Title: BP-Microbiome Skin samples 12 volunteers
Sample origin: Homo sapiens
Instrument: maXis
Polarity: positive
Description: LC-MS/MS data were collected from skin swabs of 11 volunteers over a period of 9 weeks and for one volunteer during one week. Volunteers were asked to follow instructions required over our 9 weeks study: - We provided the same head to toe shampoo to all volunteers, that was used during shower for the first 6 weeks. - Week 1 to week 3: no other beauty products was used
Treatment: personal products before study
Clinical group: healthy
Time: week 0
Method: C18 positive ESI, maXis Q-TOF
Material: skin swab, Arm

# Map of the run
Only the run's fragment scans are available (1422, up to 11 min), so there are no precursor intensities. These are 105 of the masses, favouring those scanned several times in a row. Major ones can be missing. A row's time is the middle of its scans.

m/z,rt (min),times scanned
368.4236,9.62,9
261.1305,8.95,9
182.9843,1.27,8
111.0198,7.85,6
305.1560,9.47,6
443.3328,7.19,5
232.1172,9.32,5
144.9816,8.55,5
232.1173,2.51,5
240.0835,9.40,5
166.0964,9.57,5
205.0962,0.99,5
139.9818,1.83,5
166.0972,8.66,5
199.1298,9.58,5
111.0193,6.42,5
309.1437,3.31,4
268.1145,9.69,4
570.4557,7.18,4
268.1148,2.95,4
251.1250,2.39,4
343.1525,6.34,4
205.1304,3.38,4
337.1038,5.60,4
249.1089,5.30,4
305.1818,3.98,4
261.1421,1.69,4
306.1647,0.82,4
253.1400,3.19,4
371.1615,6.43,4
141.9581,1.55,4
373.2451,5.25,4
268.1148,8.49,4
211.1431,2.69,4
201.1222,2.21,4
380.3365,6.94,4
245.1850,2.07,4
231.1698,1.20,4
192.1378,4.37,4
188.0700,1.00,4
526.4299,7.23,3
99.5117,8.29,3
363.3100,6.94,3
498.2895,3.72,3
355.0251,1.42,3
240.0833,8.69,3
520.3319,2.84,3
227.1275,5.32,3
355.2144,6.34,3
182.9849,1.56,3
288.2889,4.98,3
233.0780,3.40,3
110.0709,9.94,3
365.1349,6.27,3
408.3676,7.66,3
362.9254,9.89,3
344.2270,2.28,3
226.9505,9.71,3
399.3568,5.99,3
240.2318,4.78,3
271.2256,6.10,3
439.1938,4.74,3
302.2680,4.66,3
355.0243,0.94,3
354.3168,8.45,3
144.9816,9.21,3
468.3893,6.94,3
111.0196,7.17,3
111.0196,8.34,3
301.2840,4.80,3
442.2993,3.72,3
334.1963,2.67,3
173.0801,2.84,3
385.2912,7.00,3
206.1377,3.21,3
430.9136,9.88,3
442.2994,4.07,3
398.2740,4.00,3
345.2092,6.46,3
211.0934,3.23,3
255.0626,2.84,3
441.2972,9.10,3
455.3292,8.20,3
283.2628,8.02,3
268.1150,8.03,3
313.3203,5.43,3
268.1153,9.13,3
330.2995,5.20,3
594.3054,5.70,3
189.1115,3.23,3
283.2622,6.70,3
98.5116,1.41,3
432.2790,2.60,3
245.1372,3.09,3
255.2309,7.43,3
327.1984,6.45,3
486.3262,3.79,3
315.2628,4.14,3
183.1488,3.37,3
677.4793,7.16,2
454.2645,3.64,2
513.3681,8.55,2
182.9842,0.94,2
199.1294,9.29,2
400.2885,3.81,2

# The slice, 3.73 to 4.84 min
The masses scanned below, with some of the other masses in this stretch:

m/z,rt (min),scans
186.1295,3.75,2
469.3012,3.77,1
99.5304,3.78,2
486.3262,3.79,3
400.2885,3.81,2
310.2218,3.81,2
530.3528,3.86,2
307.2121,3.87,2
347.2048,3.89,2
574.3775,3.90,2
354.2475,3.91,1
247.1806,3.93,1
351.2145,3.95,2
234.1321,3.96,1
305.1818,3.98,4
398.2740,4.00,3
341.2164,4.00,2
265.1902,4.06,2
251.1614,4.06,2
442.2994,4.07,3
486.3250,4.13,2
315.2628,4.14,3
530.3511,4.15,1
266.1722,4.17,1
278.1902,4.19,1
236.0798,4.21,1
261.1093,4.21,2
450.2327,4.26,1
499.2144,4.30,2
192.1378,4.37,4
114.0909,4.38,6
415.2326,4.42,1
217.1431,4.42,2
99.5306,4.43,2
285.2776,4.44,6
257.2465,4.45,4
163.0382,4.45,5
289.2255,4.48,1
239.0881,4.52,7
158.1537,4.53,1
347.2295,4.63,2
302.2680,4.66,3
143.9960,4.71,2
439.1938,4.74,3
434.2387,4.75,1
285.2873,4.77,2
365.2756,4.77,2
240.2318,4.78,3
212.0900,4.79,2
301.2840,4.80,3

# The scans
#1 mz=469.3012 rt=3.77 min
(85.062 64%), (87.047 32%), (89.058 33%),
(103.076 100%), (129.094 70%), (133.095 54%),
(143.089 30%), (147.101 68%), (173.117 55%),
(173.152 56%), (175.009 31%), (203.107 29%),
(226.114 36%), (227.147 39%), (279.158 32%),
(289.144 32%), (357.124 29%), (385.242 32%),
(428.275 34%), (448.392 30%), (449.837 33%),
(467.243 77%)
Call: Ion formula probably C22H45O10+. Much of the strong signal is not assigned to this ion.

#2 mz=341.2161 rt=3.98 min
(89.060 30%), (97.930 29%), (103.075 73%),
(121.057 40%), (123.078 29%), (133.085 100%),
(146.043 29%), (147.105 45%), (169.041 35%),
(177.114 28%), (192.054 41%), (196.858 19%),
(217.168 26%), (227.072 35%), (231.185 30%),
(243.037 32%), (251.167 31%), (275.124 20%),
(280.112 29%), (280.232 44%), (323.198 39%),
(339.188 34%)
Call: Ion formula probably C15H33O8+. Much of the strong signal is not assigned to this ion.

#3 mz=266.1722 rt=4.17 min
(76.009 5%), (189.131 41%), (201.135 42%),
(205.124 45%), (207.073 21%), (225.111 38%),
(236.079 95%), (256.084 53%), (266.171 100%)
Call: Composition C13H25NNaO3+; not identified further. Another ion of the same compound would help confirm this. Much of the strong signal is not assigned to this ion.

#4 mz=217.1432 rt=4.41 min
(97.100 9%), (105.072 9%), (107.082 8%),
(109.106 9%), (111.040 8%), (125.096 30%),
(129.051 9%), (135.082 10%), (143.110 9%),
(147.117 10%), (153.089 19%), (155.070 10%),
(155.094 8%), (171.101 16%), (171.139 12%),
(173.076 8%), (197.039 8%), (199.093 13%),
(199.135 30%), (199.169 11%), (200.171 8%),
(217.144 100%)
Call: Ion formula probably C11H21O4+.

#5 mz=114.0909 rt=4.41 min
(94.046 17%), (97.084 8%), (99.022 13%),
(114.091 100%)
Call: Composition C6H12NO+; not identified further. A better scan would help confirm this.

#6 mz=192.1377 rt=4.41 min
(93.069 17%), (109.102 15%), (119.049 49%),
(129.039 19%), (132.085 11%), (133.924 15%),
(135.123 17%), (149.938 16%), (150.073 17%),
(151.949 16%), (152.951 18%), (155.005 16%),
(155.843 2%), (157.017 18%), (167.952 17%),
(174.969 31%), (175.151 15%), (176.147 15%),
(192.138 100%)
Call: Ion formula probably C12H18NO+.

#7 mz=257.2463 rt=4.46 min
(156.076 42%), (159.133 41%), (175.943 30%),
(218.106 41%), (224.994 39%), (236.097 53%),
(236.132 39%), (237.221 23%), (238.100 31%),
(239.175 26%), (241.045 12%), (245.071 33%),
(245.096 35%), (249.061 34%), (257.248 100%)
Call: Ion formula probably C16H33O2+. A better scan would help confirm this. Much of the strong signal is not assigned to this ion.

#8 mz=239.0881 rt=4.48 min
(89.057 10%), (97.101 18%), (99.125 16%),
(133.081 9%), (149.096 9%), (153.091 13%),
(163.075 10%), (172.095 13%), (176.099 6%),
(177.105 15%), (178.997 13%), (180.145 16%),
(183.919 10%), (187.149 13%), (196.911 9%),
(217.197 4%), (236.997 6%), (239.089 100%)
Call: Ion formula probably C10H16NaO5+. Another ion of the same compound would help confirm this.

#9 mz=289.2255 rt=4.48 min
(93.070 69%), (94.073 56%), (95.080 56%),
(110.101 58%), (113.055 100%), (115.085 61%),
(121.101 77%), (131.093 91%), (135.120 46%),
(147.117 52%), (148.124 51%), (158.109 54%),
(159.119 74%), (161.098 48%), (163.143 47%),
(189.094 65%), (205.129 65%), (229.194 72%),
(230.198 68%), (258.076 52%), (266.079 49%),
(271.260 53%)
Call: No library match. Formula: undetermined. By mass alone: 147.117 C11H15+, 121.101 C9H13+, 115.085 C5H11N2O+, 93.070 C7H9+.

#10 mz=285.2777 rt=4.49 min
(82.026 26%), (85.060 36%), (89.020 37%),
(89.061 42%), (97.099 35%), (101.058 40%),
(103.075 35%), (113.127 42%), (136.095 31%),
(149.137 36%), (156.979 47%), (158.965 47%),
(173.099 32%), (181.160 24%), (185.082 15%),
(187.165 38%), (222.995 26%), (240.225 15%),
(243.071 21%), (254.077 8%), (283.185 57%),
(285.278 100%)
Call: Ion formula probably C18H37O2+. A better scan would help confirm this. Much of the strong signal is not assigned to this ion.

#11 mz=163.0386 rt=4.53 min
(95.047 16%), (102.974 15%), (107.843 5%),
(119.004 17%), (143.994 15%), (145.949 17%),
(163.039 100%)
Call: Ion formula probably C9H7O3+. A better scan would help confirm this.

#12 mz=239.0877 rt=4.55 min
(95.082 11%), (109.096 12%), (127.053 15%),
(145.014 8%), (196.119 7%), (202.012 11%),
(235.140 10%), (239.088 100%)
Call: Ion formula probably C10H16NaO5+. Another ion of the same compound would help confirm this.

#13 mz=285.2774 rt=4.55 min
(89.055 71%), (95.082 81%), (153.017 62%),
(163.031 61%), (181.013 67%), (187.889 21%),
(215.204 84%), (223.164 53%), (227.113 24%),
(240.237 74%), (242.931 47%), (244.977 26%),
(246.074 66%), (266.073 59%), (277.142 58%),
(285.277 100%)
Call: Ion formula probably C18H37O2+. A better scan would help confirm this. Much of the strong signal is not assigned to this ion.

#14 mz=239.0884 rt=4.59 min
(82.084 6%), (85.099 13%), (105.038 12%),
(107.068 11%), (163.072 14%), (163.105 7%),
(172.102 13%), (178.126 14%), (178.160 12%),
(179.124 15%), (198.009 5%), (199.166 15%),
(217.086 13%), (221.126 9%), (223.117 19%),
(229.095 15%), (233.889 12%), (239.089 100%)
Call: Ion formula probably C10H16NaO5+. Another ion of the same compound would help confirm this.

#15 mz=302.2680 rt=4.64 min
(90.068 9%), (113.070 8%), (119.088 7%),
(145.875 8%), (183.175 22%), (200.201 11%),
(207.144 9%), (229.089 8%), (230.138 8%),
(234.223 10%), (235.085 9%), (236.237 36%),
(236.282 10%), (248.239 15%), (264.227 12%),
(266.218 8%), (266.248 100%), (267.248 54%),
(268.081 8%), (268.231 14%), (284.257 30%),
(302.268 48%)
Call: Ion formula probably C17H36NO3+.
Annotated peaks:
  302.268: precursor
  284.257: C17H34NO2+ (loss of H2O)
  266.248: C17H32NO+ (loss of 2 H2O)
  236.237: C16H30N+
  234.223: C16H28N+
  200.201: C12H26NO+
  183.175: C12H23O+

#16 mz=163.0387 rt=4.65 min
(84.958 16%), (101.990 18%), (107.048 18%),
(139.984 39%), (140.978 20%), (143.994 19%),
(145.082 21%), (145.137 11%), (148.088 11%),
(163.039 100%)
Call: Ion formula probably C9H7O3+.

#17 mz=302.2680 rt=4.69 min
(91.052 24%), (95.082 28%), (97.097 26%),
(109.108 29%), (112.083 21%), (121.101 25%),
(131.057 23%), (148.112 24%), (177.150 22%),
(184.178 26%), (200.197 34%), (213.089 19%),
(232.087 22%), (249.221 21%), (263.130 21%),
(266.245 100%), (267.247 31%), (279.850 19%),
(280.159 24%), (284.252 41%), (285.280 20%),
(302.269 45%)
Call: Ion formula probably C17H36NO3+. A better scan would help confirm this. Much of the strong signal is not assigned to this ion.

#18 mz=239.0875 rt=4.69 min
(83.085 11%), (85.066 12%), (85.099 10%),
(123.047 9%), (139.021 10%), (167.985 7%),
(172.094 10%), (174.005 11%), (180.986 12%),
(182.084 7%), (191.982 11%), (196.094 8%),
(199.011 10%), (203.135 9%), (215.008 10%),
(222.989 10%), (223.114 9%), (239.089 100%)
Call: Ion formula probably C10H16NaO5+. Another ion of the same compound would help confirm this.

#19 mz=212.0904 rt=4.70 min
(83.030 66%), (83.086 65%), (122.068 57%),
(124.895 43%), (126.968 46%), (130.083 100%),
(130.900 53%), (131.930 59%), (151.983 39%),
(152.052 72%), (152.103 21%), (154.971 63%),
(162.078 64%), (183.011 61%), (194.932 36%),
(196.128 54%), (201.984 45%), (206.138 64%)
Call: Ion formula probably C8H15NNaO4+. Another ion of the same compound would help confirm this. Much of the strong signal is not assigned to this ion.

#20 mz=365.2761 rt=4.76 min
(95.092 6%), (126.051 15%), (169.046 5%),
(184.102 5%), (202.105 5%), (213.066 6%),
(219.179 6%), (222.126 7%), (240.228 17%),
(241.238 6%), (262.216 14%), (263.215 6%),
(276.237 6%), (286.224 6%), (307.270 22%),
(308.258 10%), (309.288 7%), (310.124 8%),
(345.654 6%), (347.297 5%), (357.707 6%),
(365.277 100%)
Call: Ion formula probably C19H38N2NaO3+. A better scan would help confirm this.

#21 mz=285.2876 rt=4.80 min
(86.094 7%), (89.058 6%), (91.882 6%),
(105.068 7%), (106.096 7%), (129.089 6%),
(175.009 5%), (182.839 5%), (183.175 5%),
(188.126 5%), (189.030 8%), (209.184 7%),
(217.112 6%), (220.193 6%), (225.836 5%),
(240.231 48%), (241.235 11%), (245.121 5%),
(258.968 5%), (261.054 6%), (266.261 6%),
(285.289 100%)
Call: Composition C17H37N2O+; not identified further. A better scan would help confirm this.

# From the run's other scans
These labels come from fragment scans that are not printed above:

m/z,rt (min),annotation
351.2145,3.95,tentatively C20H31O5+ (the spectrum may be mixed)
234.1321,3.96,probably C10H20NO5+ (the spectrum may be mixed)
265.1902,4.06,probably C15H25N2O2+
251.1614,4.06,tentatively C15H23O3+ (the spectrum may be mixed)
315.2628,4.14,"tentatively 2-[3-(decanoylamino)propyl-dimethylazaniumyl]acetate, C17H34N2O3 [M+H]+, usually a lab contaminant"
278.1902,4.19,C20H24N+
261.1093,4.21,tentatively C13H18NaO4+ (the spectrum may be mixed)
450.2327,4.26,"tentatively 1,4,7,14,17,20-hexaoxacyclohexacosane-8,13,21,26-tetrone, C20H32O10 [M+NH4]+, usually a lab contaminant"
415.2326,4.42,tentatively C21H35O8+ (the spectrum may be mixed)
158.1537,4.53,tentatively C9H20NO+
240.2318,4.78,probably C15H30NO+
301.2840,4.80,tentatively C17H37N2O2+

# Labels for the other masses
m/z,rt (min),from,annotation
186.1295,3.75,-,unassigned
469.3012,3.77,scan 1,tentatively C22H45O10+ (the spectrum may be mixed)
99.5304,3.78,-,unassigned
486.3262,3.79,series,"probably a PEG-type polymer or detergent, one of a series with steps of C2H4O"
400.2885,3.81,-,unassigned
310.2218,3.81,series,"probably a PEG-type polymer or detergent, one of a series with steps of C2H4O"
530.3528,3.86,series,"probably a PEG-type polymer or detergent, one of a series with steps of C2H4O"
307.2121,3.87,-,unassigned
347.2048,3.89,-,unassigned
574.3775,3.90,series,"probably a PEG-type polymer or detergent, one of a series with steps of C2H4O"
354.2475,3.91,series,"probably a PEG-type polymer or detergent, one of a series with steps of C2H4O"
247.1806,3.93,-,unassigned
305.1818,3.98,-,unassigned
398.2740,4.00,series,"probably a PEG-type polymer or detergent, one of a series with steps of C2H4O"
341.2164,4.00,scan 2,tentatively C15H33O8+ (the spectrum may be mixed)
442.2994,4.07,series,"probably a PEG-type polymer or detergent, one of a series with steps of C2H4O"
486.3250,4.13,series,"probably a PEG-type polymer or detergent, one of a series with steps of C2H4O"
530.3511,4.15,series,"probably a PEG-type polymer or detergent, one of a series with steps of C2H4O"
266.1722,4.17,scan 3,probably C13H25NNaO3+ (the spectrum may be mixed)
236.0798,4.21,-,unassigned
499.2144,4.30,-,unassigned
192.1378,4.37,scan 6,tentatively C12H18NO+
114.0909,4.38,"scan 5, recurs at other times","probably C6H12NO+ (perhaps background, or a peak's tail)"
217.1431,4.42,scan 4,tentatively C11H21O4+
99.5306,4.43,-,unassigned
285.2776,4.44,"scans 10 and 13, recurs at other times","tentatively C18H37O2+ (the spectrum may be mixed) (perhaps background, or a peak's tail)"
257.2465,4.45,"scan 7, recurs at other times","tentatively C16H33O2+ (the spectrum may be mixed) (perhaps background, or a peak's tail)"
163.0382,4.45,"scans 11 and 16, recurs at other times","tentatively C9H7O3+ (perhaps background, or a peak's tail)"
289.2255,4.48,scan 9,unassigned
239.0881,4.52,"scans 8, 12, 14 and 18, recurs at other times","tentatively C10H16NaO5+ (perhaps background, or a peak's tail)"
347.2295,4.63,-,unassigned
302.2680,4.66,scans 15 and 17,tentatively C17H36NO3+
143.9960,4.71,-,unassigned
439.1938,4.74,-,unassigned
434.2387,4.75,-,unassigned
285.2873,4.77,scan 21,probably C17H37N2O+
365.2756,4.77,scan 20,tentatively C19H38N2NaO3+
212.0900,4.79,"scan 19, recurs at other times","tentatively C8H15NNaO4+ (the spectrum may be mixed) (perhaps background, or a peak's tail)"